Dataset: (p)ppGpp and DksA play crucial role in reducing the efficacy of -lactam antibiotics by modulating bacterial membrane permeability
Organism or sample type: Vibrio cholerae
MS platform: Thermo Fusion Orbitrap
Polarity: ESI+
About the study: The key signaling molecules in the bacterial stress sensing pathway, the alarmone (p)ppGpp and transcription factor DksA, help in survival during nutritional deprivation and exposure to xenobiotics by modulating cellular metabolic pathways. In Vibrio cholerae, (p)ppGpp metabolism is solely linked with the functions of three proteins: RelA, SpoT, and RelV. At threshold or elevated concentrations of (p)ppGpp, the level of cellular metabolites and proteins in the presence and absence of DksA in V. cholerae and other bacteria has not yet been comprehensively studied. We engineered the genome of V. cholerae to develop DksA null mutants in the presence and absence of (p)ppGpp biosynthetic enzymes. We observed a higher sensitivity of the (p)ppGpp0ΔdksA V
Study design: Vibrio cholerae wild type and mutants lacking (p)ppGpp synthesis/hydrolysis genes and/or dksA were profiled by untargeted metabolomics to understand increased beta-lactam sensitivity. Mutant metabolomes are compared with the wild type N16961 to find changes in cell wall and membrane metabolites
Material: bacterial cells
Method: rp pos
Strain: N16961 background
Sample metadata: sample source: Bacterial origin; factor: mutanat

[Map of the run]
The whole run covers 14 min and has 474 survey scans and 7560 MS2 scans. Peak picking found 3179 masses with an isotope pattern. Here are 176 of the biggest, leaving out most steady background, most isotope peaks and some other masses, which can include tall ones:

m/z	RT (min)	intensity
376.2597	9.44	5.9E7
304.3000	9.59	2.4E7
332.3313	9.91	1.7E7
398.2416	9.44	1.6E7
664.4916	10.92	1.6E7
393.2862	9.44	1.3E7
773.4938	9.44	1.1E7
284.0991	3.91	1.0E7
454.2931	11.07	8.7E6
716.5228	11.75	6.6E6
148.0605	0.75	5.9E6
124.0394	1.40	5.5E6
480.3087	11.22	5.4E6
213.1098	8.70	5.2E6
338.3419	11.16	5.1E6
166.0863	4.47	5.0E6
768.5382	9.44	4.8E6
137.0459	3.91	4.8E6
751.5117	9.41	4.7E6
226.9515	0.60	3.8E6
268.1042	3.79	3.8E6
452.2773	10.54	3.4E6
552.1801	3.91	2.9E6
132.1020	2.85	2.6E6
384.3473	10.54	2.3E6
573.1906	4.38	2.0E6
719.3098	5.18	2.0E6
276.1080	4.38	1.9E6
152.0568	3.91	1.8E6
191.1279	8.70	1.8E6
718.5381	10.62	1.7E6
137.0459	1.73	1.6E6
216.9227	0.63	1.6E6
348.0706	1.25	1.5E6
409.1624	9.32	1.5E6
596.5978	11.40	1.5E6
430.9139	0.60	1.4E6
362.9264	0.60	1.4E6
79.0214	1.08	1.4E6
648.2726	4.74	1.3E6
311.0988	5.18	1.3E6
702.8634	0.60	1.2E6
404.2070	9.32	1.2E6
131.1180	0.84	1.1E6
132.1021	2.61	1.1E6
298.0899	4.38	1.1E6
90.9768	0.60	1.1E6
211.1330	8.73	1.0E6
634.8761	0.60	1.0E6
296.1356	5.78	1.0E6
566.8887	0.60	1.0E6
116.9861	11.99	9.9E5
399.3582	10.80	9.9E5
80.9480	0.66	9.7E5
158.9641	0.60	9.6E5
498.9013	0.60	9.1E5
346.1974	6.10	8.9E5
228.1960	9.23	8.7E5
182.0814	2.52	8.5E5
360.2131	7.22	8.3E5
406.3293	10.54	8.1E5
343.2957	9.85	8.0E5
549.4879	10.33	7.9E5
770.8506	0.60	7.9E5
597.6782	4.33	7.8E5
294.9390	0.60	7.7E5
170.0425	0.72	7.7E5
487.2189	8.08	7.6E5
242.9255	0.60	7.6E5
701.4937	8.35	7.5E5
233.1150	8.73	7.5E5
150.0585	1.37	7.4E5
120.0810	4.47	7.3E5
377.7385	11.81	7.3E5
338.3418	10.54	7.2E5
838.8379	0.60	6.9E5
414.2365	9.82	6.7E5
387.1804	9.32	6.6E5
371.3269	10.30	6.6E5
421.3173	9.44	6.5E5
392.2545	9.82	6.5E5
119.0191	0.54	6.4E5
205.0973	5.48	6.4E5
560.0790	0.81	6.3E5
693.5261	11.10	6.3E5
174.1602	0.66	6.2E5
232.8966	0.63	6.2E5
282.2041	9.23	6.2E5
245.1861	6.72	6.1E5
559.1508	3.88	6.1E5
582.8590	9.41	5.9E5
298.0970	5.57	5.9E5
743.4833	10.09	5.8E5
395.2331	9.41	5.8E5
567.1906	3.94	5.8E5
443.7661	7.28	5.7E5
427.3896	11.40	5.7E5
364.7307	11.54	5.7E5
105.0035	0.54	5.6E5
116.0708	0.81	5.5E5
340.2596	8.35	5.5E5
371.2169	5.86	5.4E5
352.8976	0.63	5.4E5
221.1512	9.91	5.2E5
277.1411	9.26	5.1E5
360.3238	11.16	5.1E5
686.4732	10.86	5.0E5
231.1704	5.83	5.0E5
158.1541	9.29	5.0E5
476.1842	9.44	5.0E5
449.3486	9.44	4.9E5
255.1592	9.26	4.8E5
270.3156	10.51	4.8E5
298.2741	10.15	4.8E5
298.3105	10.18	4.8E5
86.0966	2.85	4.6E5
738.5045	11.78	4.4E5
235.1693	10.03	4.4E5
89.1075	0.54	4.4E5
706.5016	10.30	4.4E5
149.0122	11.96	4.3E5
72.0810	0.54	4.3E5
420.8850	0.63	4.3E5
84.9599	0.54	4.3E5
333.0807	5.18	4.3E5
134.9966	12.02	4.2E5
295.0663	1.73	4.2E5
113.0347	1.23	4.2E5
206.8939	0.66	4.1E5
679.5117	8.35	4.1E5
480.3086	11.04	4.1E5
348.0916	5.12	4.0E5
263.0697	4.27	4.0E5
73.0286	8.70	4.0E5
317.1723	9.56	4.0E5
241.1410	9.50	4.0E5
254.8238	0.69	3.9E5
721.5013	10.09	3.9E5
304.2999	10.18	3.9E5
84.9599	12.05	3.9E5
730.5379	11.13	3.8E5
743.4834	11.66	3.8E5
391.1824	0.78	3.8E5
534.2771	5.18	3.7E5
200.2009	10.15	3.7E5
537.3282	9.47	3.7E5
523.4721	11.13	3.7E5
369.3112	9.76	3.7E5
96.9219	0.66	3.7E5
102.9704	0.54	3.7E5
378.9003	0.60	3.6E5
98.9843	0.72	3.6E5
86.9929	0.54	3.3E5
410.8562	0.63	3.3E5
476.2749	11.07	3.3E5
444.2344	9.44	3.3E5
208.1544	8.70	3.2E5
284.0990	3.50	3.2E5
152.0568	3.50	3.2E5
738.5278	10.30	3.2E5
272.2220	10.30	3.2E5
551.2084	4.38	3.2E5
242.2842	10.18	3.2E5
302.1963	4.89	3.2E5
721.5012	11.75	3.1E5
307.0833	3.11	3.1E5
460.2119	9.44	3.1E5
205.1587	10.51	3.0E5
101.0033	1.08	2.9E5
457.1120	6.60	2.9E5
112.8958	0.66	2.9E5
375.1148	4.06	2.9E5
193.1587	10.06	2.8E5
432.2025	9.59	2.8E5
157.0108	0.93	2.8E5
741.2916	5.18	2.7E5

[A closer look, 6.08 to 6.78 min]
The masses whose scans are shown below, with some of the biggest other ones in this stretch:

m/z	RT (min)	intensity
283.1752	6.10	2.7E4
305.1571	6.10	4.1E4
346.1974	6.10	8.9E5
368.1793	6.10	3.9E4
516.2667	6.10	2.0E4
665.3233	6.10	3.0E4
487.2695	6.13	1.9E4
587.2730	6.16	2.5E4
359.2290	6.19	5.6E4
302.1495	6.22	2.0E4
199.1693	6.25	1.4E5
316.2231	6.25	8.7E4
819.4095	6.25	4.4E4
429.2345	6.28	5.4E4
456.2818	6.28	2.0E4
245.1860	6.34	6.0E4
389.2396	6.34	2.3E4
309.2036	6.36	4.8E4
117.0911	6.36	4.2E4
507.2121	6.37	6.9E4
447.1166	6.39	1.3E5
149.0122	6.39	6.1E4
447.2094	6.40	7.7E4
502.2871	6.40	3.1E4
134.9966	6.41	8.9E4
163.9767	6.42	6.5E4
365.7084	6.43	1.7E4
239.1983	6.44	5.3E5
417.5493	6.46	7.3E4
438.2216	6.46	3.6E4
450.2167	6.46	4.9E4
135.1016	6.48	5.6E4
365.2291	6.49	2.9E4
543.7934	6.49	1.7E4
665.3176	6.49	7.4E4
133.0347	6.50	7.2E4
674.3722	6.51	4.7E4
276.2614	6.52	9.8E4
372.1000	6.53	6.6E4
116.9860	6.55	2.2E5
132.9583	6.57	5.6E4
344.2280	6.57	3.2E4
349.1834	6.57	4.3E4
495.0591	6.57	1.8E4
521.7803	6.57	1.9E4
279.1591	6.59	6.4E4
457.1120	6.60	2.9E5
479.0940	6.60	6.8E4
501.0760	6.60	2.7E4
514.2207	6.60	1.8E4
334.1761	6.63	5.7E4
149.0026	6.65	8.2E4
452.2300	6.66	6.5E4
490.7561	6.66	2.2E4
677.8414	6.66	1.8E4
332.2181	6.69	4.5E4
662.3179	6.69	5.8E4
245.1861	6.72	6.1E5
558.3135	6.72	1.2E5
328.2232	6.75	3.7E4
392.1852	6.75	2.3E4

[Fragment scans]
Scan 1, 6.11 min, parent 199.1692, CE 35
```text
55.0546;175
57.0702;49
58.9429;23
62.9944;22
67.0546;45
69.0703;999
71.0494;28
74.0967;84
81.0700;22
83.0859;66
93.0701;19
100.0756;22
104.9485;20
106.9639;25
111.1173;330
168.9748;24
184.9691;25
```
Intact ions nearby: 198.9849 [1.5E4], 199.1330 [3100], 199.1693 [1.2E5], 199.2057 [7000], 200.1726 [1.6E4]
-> The ion is C12H23O2+.
Peaks:
  55.0546 = C4H7+
  57.0702 = C4H9+
  67.0546 = C5H7+
  69.0703 = C5H9+
  83.0859 = C6H11+
  111.1173 = C8H15+

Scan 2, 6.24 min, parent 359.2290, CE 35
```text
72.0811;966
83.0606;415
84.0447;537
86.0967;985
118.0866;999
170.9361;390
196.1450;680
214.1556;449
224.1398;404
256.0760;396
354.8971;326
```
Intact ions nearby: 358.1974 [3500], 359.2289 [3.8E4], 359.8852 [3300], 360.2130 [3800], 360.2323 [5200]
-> Likely formula C16H30N4O5 ([M+H]+, ion C16H31N4O5+). This scan alone may not settle the call.
Peaks:
  72.0811 = C4H10N+
  83.0606 = C4H7N2+
  84.0447 = C4H6NO+
  86.0967 = C5H12N+
  118.0866 = C5H12NO2+
  196.1450 = C10H18N3O+
  214.1556 = C10H20N3O2+
  224.1398 = C11H18N3O2+

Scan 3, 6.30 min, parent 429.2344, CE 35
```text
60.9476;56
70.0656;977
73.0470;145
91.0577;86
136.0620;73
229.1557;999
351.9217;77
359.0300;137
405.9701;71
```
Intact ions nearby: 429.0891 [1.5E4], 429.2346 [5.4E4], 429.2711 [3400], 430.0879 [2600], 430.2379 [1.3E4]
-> Likely formula C19H32N4O7 ([M+H]+, ion C19H33N4O7+). Likely class: Polypeptides. This scan alone may not settle the call.
Peaks:
  70.0656 = C4H8N+
  136.0620 = C4H10NO4+
  229.1557 = C11H21N2O3+

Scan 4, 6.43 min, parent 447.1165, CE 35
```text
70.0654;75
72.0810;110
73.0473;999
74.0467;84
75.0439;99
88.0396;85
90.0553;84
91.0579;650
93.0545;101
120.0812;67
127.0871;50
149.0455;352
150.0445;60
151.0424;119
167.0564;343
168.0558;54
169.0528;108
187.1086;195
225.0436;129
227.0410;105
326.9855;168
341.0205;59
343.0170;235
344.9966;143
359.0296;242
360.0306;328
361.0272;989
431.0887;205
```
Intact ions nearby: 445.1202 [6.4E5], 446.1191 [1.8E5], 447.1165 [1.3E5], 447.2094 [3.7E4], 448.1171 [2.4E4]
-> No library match. No confident formula. By mass alone: 149.0455 C5H9O5+, 127.0871 C6H11N2O+, 120.0812 C8H10N+, 93.0545 C3H9O3+, 90.0553 C3H8NO2+, 88.0396 C3H6NO2+, 75.0439 C3H7O2+, 72.0810 C4H10N+, 70.0654 C4H8N+.

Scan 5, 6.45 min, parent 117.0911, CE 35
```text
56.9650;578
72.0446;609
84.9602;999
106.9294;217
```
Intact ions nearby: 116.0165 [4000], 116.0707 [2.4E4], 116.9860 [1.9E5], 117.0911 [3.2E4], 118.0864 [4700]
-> Likely formula C6H12O2 ([M+H]+, ion C6H13O2+). Much of the strong signal is not assigned to this ion. The spectrum may be mixed.

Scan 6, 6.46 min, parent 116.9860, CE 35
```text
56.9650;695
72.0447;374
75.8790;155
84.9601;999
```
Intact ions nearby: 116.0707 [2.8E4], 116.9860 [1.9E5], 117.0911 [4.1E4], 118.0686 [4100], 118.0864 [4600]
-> Likely inorganic or metal-containing ion. This scan alone may not settle the call.

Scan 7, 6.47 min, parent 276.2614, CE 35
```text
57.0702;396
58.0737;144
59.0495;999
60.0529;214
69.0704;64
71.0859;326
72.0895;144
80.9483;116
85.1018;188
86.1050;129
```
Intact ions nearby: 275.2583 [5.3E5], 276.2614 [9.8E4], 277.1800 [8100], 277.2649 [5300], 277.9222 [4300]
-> Likely formula C16H34O3 ([M+H]+, ion C16H35O3+). The selected precursor is its M+1 isotope peak.

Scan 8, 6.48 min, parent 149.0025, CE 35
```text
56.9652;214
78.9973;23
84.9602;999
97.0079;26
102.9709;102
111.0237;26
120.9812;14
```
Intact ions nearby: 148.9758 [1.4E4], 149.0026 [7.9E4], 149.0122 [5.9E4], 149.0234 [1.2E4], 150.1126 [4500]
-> Reads as calcium adduct ion (CaC5H5N2O+). The spectrum may be mixed.

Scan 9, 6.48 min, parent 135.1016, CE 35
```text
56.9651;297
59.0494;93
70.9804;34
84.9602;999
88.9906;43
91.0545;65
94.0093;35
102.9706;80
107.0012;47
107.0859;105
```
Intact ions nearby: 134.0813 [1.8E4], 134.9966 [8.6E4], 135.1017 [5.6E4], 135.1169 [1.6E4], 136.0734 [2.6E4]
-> Best ion formula, uncertain: C6H15O3+. Much of the strong signal is not assigned to this ion. The spectrum may be mixed.

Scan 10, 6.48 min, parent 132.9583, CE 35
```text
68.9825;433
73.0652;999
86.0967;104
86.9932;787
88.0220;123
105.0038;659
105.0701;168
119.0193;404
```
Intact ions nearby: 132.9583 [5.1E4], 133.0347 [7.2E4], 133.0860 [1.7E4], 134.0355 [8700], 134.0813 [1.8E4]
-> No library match. No confident formula. The spectrum may be mixed.

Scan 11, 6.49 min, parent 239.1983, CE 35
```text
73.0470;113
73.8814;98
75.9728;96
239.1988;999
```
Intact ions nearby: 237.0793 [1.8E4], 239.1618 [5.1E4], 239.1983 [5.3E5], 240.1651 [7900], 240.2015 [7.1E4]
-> Likely siloxane background ion. This scan alone may not settle the call.

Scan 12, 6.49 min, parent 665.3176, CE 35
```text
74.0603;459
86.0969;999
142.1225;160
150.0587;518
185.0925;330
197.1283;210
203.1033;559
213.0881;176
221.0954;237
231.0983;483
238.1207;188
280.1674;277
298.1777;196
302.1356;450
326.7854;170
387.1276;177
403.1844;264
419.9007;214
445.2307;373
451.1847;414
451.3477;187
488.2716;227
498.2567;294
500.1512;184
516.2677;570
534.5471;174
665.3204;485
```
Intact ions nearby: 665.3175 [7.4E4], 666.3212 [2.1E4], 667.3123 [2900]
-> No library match. No confident formula. By mass alone: 86.0969 C5H12N+, 74.0603 C3H8NO+. Commonly read as 86.0969 (leucine or isoleucine immonium), though other structures fit.

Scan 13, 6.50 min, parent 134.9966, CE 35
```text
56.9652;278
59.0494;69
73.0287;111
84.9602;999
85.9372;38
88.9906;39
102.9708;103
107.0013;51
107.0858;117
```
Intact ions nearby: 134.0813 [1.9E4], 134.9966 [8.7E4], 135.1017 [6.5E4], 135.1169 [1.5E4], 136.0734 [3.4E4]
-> Reads as calcium adduct ion (CaC2H7O4+). The spectrum may be mixed.

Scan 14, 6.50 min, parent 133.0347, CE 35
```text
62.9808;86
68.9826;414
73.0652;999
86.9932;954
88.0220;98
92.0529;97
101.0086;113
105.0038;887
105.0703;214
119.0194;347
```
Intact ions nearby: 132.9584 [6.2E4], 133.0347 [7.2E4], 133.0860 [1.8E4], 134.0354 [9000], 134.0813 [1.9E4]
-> Reads as magnesium adduct ion (MgC3H9O4+). The spectrum may be mixed.

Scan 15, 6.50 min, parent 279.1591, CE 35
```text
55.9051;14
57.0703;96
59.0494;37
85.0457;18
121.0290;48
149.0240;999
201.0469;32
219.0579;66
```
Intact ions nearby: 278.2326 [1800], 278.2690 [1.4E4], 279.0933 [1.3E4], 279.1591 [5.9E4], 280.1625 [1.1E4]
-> [M+H]+ of C16H22O4; probably Dibutyl phthalate, CCCCOC(=O)c1ccccc1C(=O)OCCCC or a near isomer. Likely class: Benzene and substituted derivatives.
Peaks:
  57.0703 = C4H9+
  121.0290 = C7H5O2+
  149.0240 = C8H5O3+

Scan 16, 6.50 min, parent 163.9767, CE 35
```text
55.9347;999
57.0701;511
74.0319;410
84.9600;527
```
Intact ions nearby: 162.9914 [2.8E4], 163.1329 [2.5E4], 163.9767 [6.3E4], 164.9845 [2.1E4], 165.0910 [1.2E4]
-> Reads as iron adduct ion (FeC3H8O4+). This scan alone may not settle the call.

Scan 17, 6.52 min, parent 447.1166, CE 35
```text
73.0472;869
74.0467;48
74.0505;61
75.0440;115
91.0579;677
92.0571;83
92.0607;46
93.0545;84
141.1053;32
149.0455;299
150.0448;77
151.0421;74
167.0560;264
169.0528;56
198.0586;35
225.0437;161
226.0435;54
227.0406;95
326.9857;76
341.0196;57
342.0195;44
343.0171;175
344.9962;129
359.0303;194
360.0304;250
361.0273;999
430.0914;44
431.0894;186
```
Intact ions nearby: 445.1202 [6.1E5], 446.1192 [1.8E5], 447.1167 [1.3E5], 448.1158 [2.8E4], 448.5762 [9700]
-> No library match. No confident formula. By mass alone: 149.0455 C5H9O5+, 93.0545 C3H9O3+, 75.0440 C3H7O2+.

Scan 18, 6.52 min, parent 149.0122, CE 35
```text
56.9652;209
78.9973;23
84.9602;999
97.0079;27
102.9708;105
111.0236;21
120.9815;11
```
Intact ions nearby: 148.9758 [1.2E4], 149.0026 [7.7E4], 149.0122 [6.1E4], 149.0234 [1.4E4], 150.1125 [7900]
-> Reads as calcium adduct ion (CaC3H9O4+). The spectrum may be mixed.

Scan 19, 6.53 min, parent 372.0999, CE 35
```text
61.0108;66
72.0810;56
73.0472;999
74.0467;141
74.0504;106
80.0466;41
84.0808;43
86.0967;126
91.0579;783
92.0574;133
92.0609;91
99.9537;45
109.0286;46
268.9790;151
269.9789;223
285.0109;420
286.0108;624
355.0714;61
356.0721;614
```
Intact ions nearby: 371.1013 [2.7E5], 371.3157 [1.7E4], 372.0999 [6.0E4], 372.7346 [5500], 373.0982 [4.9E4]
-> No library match. No confident formula. By mass alone: 86.0967 C5H12N+, 72.0810 C4H10N+.

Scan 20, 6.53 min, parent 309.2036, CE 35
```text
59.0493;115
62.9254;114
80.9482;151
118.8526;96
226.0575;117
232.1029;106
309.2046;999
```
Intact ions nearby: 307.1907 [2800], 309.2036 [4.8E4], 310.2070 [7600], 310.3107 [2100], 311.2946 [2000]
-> The ion is C16H30NaO4+. This ion alone may not settle the call.

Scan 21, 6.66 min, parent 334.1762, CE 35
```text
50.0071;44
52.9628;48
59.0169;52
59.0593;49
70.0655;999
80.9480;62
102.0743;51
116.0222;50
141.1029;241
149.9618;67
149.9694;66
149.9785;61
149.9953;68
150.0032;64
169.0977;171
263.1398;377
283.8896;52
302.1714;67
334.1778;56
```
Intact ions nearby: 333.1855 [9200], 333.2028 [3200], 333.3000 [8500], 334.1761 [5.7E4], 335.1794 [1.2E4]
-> [M+H]+ of C17H23N3O4; probably Ala-Pro-Phe, CC(N)C(=O)N1CCCC1C(=O)NC(Cc1ccccc1)C(=O)O or a near isomer. Likely class: Polypeptides.
Peaks:
  70.0655 = C4H8N+
  141.1029 = C7H13N2O+
  169.0977 = C8H13N2O2+
  263.1398 = C14H19N2O3+
  334.1778 = C17H24N3O4+ precursor

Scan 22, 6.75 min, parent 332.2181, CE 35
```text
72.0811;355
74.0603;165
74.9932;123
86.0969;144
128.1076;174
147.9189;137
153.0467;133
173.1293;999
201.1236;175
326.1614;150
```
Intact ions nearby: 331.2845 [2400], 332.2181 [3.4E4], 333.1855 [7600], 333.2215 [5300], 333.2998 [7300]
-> Likely formula C15H29N3O5 ([M+H]+, ion C15H30N3O5+).
Ranked candidates for C15H29N3O5 [M+H]+:
  Thr-Val-Leu, CC(C)CC(NC(=O)C(NC(=O)C(N)C(C)O)C(C)C)C(=O)O: 21%
  Thr-Val-Ile, CCC(C)C(NC(=O)C(NC(=O)C(N)C(C)O)C(C)C)C(=O)O: 9%
  none of these: 70%
Peaks:
  72.0811 = C4H10N+
  74.0603 = C3H8NO+
  86.0969 = C5H12N+
  128.1076 = C7H14NO+
  173.1293 = C8H17N2O2+
  201.1236 = C9H17N2O3+

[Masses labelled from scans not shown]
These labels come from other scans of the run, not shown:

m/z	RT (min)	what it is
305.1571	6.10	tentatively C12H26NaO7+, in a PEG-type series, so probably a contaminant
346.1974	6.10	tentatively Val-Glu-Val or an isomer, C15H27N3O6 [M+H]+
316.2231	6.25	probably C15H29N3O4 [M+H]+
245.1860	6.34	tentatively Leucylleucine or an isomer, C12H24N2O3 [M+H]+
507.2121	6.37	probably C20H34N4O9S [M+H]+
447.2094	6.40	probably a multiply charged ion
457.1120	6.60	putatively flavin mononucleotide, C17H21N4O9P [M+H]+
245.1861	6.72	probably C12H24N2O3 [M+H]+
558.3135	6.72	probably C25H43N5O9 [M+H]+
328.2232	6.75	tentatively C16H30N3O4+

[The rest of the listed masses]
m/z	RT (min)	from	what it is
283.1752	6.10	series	probably an ethoxylated polymer, in a series 44.026 Da apart in neutral mass
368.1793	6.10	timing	probably [M+Na]+ of the molecule that gives 346.1974 (tentatively Val-Glu-Val or an isomer)
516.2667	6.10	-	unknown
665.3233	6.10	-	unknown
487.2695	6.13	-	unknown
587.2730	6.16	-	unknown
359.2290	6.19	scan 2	probably C16H30N4O5 [M+H]+
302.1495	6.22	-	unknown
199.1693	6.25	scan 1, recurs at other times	C12H23O2+ (perhaps background, or a peak's tail)
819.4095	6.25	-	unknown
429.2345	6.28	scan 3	probably C19H32N4O7 [M+H]+
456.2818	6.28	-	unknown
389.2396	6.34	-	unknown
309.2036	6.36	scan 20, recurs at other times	probably C16H30NaO4+ (perhaps background, or a peak's tail)
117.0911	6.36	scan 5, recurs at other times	probably C6H12O2 [M+H]+ (the spectrum may be mixed) (perhaps background, or a peak's tail)
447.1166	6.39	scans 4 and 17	unknown
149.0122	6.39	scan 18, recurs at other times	probably a calcium adduct ion (perhaps background, or a peak's tail)
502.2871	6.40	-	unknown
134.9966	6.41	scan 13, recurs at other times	probably a calcium adduct ion (perhaps background, or a peak's tail)
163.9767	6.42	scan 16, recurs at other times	probably an iron adduct ion (perhaps background, or a peak's tail)
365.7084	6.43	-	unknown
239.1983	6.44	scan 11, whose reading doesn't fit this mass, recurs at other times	unknown (perhaps background, or a peak's tail)
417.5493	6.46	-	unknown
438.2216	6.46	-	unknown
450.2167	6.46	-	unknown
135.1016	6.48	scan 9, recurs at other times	tentatively C6H15O3+ (the spectrum may be mixed) (perhaps background, or a peak's tail)
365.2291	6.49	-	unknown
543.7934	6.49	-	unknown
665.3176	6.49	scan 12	unknown
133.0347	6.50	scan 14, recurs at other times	probably a magnesium adduct ion (perhaps background, or a peak's tail)
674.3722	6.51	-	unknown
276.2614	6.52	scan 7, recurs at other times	perhaps an isotope peak of C16H35O3+ (perhaps background, or a peak's tail)
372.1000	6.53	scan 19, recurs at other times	unknown (perhaps background, or a peak's tail)
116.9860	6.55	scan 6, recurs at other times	probably an inorganic or metal-containing ion (perhaps background, or a peak's tail)
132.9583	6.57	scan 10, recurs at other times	unknown (perhaps background, or a peak's tail)
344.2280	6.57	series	probably an ethoxylated polymer, in a series 44.026 Da apart in neutral mass
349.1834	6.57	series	probably an ethoxylated polymer, in a series 44.026 Da apart in neutral mass
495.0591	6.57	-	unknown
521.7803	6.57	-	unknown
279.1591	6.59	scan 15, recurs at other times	likely Dibutyl phthalate or an isomer, C16H22O4 [M+H]+, usually a lab contaminant (perhaps background, or a peak's tail)
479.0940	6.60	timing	probably [M+Na]+ of the molecule that gives 457.1120 (putatively flavin mononucleotide)
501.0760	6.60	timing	probably [M+2Na-H]+ of the molecule that gives 457.1120 (putatively flavin mononucleotide)
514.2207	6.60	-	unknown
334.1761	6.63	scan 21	likely Ala-Pro-Phe or an isomer, C17H23N3O4 [M+H]+
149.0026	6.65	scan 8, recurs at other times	probably a calcium adduct ion (perhaps background, or a peak's tail)
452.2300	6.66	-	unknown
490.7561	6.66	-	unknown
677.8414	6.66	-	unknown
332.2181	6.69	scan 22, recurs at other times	probably C15H29N3O5 [M+H]+ (perhaps background, or a peak's tail)
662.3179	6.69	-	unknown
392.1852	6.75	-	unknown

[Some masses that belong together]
- At 6.10 min, 2 masses probably come from one molecule, tentatively Val-Glu-Val or an isomer (C15H27N3O6): 346.1974 [M+H]+ and 368.1793 [M+Na]+.
- At 6.60 min, 3 masses probably come from one molecule, putatively flavin mononucleotide (C17H21N4O9P): 457.1120 [M+H]+, 479.0940 [M+Na]+ and 501.0760 [M+2Na-H]+.